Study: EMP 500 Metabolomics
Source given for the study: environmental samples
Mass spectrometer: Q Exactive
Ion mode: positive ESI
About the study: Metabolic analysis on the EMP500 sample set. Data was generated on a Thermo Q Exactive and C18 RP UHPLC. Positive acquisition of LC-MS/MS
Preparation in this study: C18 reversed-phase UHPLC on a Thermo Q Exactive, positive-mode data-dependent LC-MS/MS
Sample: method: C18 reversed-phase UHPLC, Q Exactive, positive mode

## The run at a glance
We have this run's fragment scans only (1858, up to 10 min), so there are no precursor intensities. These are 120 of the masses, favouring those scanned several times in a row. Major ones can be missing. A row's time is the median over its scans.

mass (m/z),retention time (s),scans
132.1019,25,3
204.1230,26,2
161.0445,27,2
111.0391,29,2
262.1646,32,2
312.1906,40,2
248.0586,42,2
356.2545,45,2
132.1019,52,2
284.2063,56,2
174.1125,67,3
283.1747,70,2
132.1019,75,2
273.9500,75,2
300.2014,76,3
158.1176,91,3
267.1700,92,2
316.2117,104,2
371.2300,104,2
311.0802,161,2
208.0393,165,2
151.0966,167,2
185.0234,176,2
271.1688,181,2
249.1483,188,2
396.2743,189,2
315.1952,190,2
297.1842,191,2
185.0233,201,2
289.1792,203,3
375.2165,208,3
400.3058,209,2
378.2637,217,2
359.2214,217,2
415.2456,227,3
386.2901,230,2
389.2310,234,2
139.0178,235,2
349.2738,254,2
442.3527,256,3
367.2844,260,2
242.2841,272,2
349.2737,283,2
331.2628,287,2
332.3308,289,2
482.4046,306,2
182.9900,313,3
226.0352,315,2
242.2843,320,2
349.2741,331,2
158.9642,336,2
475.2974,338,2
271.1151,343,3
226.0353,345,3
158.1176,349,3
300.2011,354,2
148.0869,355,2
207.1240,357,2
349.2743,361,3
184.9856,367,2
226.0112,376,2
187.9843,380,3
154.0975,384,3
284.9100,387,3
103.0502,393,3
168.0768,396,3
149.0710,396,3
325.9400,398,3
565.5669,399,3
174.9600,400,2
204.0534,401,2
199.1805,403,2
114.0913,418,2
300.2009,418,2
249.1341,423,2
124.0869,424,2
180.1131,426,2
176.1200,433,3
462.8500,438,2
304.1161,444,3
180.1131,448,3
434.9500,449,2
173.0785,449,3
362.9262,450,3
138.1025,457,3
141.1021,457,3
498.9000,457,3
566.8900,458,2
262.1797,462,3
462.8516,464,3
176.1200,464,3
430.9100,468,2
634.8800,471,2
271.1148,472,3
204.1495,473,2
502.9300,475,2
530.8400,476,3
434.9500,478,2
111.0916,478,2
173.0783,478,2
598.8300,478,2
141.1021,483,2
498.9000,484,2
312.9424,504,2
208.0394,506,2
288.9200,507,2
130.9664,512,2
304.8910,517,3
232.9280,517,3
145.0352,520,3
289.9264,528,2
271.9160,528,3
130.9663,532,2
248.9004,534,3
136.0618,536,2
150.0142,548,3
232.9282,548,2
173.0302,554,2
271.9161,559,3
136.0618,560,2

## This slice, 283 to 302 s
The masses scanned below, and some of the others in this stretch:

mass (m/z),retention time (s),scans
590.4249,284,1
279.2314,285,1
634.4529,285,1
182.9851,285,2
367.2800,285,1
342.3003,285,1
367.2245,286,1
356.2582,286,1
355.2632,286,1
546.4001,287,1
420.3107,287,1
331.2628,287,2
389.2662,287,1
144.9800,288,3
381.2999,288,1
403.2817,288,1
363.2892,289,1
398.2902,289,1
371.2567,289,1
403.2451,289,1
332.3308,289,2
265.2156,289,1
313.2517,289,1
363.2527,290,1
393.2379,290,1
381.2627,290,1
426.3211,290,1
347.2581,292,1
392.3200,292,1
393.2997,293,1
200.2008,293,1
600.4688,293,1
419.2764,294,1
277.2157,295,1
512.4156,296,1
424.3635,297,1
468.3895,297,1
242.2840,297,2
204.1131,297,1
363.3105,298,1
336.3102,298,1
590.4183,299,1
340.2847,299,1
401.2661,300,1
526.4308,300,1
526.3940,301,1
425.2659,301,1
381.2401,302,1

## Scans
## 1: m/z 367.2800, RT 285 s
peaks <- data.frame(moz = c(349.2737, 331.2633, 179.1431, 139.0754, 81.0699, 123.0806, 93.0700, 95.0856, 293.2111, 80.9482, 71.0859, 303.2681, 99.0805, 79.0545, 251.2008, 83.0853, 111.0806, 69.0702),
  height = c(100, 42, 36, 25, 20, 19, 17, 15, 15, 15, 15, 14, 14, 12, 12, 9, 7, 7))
Small ions: 123.0806 C8H11O+, 111.0806 C7H11O+, 99.0805 C6H11O+, 95.0856 C7H11+, 93.0700 C7H9+, 83.0853 C6H11+, 81.0699 C6H9+, 79.0545 C6H7+, 71.0859 C5H11+, 69.0702 C5H9+. No confident formula. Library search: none.

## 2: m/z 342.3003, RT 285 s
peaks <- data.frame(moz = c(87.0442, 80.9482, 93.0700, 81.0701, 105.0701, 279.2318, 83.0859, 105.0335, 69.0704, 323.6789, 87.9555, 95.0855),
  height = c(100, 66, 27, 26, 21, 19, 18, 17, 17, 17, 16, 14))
Tentative composition C20H40NO3+. Confidence 0.84.
Assigned peaks:
  69.0704 C5H9+
  81.0701 C6H9+
  83.0859 C6H11+
  87.0442 C4H7O2+
  93.0700 C7H9+
  95.0855 C7H11+
  105.0335 C7H5O+
  105.0701 C8H9+
  279.2318 C18H31O2+

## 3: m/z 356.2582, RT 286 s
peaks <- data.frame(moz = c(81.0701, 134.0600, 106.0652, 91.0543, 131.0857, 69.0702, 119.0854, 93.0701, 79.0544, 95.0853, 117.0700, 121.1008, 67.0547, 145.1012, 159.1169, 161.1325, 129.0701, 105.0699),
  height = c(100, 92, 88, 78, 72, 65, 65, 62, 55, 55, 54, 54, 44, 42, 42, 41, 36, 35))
Ranked ion formulas (unconfirmed): C23H34NO2+ 0.88. Assuming C23H34NO2+: assigned product ions: 161.1325 C12H17+, 159.1169 C12H15+, 145.1012 C11H13+, 134.0600 C8H8NO+, 131.0857 C10H11+, 129.0701 C10H9+, 121.1008 C9H13+, 119.0854 C9H11+, 117.0700 C9H9+, 106.0652 C7H8N+, 105.0699 C8H9+, 95.0853 C7H11+, 93.0701 C7H9+, 91.0543 C7H7+, 81.0701 C6H9+, 79.0544 C6H7+, 69.0702 C5H9+, 67.0547 C5H7+. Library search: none.

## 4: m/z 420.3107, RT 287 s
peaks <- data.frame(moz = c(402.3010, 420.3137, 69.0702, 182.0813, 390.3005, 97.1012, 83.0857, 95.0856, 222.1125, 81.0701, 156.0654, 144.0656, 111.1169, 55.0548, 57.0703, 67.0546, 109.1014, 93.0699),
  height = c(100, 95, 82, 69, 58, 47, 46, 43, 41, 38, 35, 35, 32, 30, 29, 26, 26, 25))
The ion is C25H42NO4+. Confidence 0.98.
Assigned peaks:
  55.0548 C4H7+
  57.0703 C4H9+
  67.0546 C5H7+
  69.0702 C5H9+
  81.0701 C6H9+
  83.0857 C6H11+
  93.0699 C7H9+
  95.0856 C7H11+
  97.1012 C7H13+
  109.1014 C8H13+
  111.1169 C8H15+
  144.0656 C6H10NO3+
  156.0654 C7H10NO3+
  182.0813 C9H12NO3+
  222.1125 C12H16NO3+
  390.3005 C24H40NO3+
  402.3010 C25H40NO3+
  420.3137 C25H42NO4+ (precursor)

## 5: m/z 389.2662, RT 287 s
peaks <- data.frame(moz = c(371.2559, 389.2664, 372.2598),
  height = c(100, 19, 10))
C22H38NaO4+; most likely C22H38O4 as [M+Na]+. No structure assigned. Confidence 0.91.
Assigned peaks:
  371.2559 C22H36NaO3+
  389.2664 C22H38NaO4+ (precursor)

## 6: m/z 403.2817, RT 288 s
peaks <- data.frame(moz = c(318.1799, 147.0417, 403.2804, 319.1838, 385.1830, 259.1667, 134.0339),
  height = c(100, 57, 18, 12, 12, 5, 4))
Tentative composition C23H40NaO4+. Confidence 0.53.
Assigned peaks:
  147.0417 C7H8NaO2+
  259.1667 C15H24NaO2+
  318.1799 C17H27NaO4+•
  403.2804 C23H40NaO4+ (precursor)

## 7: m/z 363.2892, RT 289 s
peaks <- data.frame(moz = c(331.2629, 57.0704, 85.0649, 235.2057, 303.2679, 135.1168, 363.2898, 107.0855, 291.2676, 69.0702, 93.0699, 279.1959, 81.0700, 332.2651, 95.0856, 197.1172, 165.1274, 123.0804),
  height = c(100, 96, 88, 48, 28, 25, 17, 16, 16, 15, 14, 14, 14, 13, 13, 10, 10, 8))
Tentative composition C23H39O3+. Confidence 0.63.
Assigned peaks:
  57.0704 C4H9+
  69.0702 C5H9+
  81.0700 C6H9+
  85.0649 C5H9O+
  93.0699 C7H9+
  95.0856 C7H11+
  107.0855 C8H11+
  123.0804 C8H11O+
  135.1168 C10H15+
  165.1274 C11H17O+
  197.1172 C11H17O3+
  235.2057 C16H27O+
  279.1959 C17H27O3+
  291.2676 C20H35O+
  303.2679 C21H35O+
  331.2629 C22H35O2+
  363.2898 C23H39O3+ (precursor)

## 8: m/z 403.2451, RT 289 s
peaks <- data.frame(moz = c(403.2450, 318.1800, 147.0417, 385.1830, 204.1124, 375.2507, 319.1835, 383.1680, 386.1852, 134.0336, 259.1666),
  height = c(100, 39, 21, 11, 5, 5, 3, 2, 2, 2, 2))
Mass differences fit CO to 375.2507. Ranked ion formulas (unconfirmed): C22H36NaO5+ 0.19. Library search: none.

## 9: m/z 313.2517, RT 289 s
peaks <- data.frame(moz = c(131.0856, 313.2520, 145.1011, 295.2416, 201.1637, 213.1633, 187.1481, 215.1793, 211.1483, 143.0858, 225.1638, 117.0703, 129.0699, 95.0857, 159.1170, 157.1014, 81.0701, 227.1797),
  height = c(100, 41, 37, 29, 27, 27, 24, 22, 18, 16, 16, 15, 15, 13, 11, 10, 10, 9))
The ion is C22H33O+. Confidence 0.99.
Assigned peaks:
  81.0701 C6H9+
  95.0857 C7H11+
  117.0703 C9H9+
  129.0699 C10H9+
  131.0856 C10H11+
  143.0858 C11H11+
  145.1011 C11H13+
  157.1014 C12H13+
  159.1170 C12H15+
  187.1481 C14H19+
  201.1637 C15H21+
  211.1483 C16H19+
  213.1633 C16H21+
  215.1793 C16H23+
  225.1638 C17H21+
  227.1797 C17H23+
  295.2416 C22H31+
  313.2520 C22H33O+ (precursor)

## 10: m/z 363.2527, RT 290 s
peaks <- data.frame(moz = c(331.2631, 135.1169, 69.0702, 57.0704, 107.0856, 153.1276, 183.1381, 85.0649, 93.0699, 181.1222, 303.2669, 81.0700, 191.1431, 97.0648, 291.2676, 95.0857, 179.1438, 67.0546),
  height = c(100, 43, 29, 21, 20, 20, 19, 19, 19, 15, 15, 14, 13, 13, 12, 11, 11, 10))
The ion is C22H35O4+. Confidence 0.95.
Assigned peaks:
  57.0704 C4H9+
  67.0546 C5H7+
  69.0702 C5H9+
  81.0700 C6H9+
  85.0649 C5H9O+
  93.0699 C7H9+
  95.0857 C7H11+
  97.0648 C6H9O+
  107.0856 C8H11+
  135.1169 C10H15+
  153.1276 C10H17O+
  179.1438 C12H19O+
  181.1222 C11H17O2+
  183.1381 C11H19O2+
  191.1431 C13H19O+
  291.2676 C20H35O+

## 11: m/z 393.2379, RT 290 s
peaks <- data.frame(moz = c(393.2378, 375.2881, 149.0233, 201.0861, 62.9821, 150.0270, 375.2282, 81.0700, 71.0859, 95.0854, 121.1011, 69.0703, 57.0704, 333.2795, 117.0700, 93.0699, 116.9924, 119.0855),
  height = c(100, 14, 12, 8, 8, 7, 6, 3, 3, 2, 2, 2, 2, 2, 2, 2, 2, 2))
The ion is C24H34NaO3+. Another ion of the same compound would help confirm this.

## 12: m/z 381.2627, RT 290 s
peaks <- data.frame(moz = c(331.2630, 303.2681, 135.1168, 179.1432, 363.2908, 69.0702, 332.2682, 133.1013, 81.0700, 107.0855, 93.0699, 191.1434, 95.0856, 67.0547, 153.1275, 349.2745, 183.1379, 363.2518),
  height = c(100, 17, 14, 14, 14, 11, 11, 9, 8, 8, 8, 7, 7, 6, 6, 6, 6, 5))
Tentative composition C22H37O5+.

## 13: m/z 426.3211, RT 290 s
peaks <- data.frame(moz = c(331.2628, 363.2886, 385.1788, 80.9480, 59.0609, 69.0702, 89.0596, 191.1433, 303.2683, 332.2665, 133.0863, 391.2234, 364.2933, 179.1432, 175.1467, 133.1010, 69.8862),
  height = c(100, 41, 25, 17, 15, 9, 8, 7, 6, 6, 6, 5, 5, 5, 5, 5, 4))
Tentative composition C24H44NO5+. Confidence 0.87.
Assigned peaks:
  69.0702 C5H9+
  133.1010 C10H13+
  179.1432 C12H19O+
  191.1433 C13H19O+
  303.2683 C21H35O+
  331.2628 C22H35O2+
  363.2886 C23H39O3+

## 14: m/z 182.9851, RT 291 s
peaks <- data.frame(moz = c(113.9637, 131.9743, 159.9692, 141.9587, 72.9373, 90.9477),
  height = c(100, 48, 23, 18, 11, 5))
Likely inorganic or metal-containing ion. Confidence 0.80.

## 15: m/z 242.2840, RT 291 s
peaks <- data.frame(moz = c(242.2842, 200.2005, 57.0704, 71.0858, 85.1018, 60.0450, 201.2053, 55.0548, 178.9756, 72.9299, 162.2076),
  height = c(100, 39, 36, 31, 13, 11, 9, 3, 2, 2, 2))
The ion is C16H36N+. Confidence 1.00. Class: Organonitrogen compounds.
Assigned peaks:
  55.0548 C4H7+
  57.0704 C4H9+
  71.0858 C5H11+
  85.1018 C6H13+
  242.2842 C16H36N+ (precursor)

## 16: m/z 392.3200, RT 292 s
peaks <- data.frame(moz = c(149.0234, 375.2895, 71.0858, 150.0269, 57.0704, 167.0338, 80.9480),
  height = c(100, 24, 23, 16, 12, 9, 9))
Small ions: 71.0858 C5H11+, 57.0704 C4H9+. Ranked ion formulas (unconfirmed): C21H46NO3S+ 0.09. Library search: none.

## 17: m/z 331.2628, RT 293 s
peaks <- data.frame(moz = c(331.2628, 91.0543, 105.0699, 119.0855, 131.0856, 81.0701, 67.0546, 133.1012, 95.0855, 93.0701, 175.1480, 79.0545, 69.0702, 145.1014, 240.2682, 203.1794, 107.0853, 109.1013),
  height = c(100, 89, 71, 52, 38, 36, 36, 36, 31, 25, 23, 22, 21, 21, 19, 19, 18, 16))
C22H35O2+; most likely C22H34O2 as [M+H]+. No structure assigned. Confidence 0.80. Class: Fatty Acyls.
Assigned peaks:
  67.0546 C5H7+
  69.0702 C5H9+
  79.0545 C6H7+
  81.0701 C6H9+
  91.0543 C7H7+
  93.0701 C7H9+
  95.0855 C7H11+
  105.0699 C8H9+
  107.0853 C8H11+
  109.1013 C8H13+
  119.0855 C9H11+
  131.0856 C10H11+
  133.1012 C10H13+
  145.1014 C11H13+
  175.1480 C13H19+
  203.1794 C15H23+
  331.2628 C22H35O2+ (precursor)

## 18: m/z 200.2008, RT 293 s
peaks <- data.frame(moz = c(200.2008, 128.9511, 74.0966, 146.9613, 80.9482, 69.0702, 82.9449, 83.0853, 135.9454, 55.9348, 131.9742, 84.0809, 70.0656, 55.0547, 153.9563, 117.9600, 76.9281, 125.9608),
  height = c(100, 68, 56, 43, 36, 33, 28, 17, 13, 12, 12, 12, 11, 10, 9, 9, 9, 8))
Tentative composition C12H26NO+.

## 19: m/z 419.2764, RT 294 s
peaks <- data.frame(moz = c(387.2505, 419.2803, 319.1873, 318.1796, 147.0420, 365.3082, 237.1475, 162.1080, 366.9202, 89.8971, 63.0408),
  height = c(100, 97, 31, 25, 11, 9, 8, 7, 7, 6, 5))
Mass differences fit CH4O to 387.2505. Ranked ion formulas (unconfirmed): C23H40NaO5+ 0.19. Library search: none.

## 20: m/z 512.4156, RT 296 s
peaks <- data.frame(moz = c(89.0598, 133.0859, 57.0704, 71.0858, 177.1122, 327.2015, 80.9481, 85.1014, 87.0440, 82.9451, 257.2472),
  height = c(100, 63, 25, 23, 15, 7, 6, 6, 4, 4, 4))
Tentatively Dodecylheptaglycol, CCCCCCCCCCCCOCCOCCOCCOCCOCCOCCOCCO or a related isomer (C26H54O8, [M+NH4]+). Confidence 0.52. Class: Organooxygen compounds.
Assigned peaks:
  57.0704 C4H9+
  71.0858 C5H11+
  85.1014 C6H13+
  87.0440 C4H7O2+
  89.0598 C4H9O2+
  133.0859 C6H13O3+
  177.1122 C8H17O4+
  257.2472 C16H33O2+
  327.2015 C14H31O8+

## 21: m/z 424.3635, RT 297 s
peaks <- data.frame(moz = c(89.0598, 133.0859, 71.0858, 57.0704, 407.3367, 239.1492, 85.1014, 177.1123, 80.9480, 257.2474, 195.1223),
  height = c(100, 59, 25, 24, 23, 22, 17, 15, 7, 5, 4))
Tentatively Laureth-5, CCCCCCCCCCCCOCCOCCOCCOCCOCCO or a related isomer (C22H46O6, [M+NH4]+). Confidence 0.69. Class: Organooxygen compounds.
Assigned peaks:
  57.0704 C4H9+
  71.0858 C5H11+
  85.1014 C6H13+
  195.1223 C8H19O5+
  239.1492 C10H23O6+
  407.3367 C22H47O6+

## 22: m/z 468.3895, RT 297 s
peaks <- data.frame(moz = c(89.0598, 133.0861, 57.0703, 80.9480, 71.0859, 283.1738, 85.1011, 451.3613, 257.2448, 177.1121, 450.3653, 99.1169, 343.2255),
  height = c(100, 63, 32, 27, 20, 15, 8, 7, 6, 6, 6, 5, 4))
Tentatively Hexaethylene glycol monododecyl ether, CCCCCCCCCCCCOCCOCCOCCOCCOCCOCCO or a related isomer (C24H50O7, [M+NH4]+). Confidence 0.55. Class: Organooxygen compounds.
Assigned peaks:
  57.0703 C4H9+
  71.0859 C5H11+
  85.1011 C6H13+
  99.1169 C7H15+
  283.1738 C12H27O7+
  451.3613 C24H51O7+

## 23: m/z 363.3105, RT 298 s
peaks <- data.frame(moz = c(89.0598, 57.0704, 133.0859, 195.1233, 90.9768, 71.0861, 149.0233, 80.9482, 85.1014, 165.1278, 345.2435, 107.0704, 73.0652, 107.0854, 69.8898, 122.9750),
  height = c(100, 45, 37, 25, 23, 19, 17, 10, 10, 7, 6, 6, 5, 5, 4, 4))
Tentative: 3,6,9,12-Tetraoxatetracosan-1-ol (C20H42O5, [M+H]+), CCCCCCCCCCCCOCCOCCOCCOCCO, or a close isomer. Chain isomers are possible.
Assigned peaks:
  57.0704 C4H9+
  71.0861 C5H11+
  73.0652 C4H9O+
  85.1014 C6H13+
  107.0704 C4H11O3+
  195.1233 C8H19O5+

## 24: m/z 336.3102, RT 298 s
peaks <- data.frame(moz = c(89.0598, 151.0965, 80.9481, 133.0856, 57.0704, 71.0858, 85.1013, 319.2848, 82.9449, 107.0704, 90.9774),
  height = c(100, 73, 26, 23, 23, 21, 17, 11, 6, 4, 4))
Likely Triethylene Glycol Monododecyl Ether, CCCCCCCCCCCCOCCOCCOCCO or a close isomer (C18H38O4, [M+NH4]+). Confidence 0.70.
Assigned peaks:
  57.0704 C4H9+
  71.0858 C5H11+
  85.1013 C6H13+
  107.0704 C4H11O3+
  151.0965 C6H15O4+
  319.2848 C18H39O4+

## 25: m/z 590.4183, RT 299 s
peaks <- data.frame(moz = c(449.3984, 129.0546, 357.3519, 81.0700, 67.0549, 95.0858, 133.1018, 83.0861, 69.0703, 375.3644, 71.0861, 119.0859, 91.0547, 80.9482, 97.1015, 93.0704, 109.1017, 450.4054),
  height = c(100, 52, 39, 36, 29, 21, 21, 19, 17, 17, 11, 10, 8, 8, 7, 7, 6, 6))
Tentative composition C31H61NO7P+. Confidence 0.90. Class: Glycerophospholipids.
Assigned peaks:
  67.0549 C5H7+
  69.0703 C5H9+
  71.0861 C5H11+
  81.0700 C6H9+
  83.0861 C6H11+
  91.0547 C7H7+
  93.0704 C7H9+
  95.0858 C7H11+
  97.1015 C7H13+
  109.1017 C8H13+
  119.0859 C9H11+
  129.0546 C6H9O3+
  133.1018 C10H13+
  357.3519 C26H45+
  375.3644 C26H47O+
  449.3984 C29H53O3+
  450.4054 C25H57NO3P+

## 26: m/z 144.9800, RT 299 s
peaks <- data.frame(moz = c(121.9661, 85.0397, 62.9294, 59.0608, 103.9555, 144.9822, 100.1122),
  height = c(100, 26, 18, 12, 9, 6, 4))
Likely inorganic or metal-containing ion. This scan alone may not settle the call. Confidence 0.78.

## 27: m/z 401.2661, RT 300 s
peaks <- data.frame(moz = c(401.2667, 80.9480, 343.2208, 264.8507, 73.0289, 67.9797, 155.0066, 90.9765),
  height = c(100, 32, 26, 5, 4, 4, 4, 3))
Appears at about the same time as scan 23, and together they fit one molecule, C20H42O5, as [M+H]+ there and [M+K]+ here. Without that clue: Tentative composition C25H37O4+. This scan alone may not settle the call.

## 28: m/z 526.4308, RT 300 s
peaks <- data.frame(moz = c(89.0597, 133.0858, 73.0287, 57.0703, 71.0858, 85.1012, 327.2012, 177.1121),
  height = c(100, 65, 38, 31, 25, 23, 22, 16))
Likely CCCCCCCCCCCCCOCCOCCOCCOCCOCCOCCOCCO or a close isomer (C27H56O8, [M+NH4]+). Confidence 0.70. Class: Organooxygen compounds.
Assigned peaks:
  57.0703 C4H9+
  71.0858 C5H11+
  73.0287 C3H5O2+
  85.1012 C6H13+
  327.2012 C14H31O8+

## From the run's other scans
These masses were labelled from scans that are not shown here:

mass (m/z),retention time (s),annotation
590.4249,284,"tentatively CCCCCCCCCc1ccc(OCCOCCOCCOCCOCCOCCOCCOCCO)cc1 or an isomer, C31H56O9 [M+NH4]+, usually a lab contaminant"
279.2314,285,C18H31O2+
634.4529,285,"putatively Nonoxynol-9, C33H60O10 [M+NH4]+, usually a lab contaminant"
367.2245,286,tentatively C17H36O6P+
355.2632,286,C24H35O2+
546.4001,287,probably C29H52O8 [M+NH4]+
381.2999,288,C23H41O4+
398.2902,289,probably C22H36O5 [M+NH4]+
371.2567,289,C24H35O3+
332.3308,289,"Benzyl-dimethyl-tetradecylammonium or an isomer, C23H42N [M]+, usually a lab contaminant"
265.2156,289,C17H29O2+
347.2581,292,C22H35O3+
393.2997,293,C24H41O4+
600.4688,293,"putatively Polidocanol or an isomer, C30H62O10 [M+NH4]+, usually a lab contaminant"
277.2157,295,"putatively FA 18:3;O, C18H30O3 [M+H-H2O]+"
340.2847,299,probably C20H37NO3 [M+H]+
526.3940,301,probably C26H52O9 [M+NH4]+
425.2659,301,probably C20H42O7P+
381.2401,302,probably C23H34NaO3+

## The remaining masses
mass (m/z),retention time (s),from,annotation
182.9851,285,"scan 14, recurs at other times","probably an inorganic or metal-containing ion (perhaps background, or a peak's tail)"
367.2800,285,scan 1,unknown
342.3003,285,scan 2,tentatively C20H40NO3+
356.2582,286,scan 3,unknown
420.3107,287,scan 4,C25H42NO4+
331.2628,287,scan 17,probably C22H34O2 [M+H]+
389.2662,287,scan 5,probably C22H38O4 [M+Na]+
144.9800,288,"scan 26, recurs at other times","probably an inorganic or metal-containing ion (perhaps background, or a peak's tail)"
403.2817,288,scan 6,tentatively C23H40NaO4+
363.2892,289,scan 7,tentatively C23H39O3+
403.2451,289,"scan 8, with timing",probably [M+Na]+ of the molecule that gives 398.2902 (C22H36O5)
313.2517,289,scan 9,C22H33O+
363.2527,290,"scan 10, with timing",probably [M+H-H2O]+ of the molecule that gives 398.2902 (C22H36O5)
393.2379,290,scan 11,probably C24H34NaO3+
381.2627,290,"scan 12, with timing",probably [M+H]+ of the molecule that gives 398.2902 (C22H36O5)
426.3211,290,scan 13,tentatively C24H44NO5+
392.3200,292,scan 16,unknown
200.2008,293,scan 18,tentatively C12H26NO+
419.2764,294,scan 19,unknown
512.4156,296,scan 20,"tentatively Dodecylheptaglycol or an isomer, C26H54O8 [M+NH4]+, usually a lab contaminant"
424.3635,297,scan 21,"tentatively Laureth-5 or an isomer, C22H46O6 [M+NH4]+, usually a lab contaminant"
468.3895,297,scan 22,"tentatively Hexaethylene glycol monododecyl ether or an isomer, C24H50O7 [M+NH4]+, usually a lab contaminant"
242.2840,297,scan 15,C16H36N+
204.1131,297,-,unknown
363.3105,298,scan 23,"tentatively 3,6,9,12-Tetraoxatetracosan-1-ol or an isomer, C20H42O5 [M+H]+, usually a lab contaminant"
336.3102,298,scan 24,"likely Triethylene Glycol Monododecyl Ether or an isomer, C18H38O4 [M+NH4]+, usually a lab contaminant"
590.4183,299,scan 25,tentatively C31H61NO7P+
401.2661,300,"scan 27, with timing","tentatively C25H37O4+, though it may just be [M+K]+ of the molecule that gives 363.3105 (tentatively 3,6,9,12-Tetraoxatetracosan-1-ol or an isomer), usually a lab contaminant"
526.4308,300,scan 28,"likely CCCCCCCCCCCCCOCCOCCOCCOCCOCCOCCOCCO or an isomer, C27H56O8 [M+NH4]+, usually a lab contaminant"

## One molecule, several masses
- At 289 s, 4 masses probably come from one molecule, C22H36O5: 398.2902 [M+NH4]+, 381.2627 [M+H]+, 403.2451 [M+Na]+ and 363.2527 [M+H-H2O]+.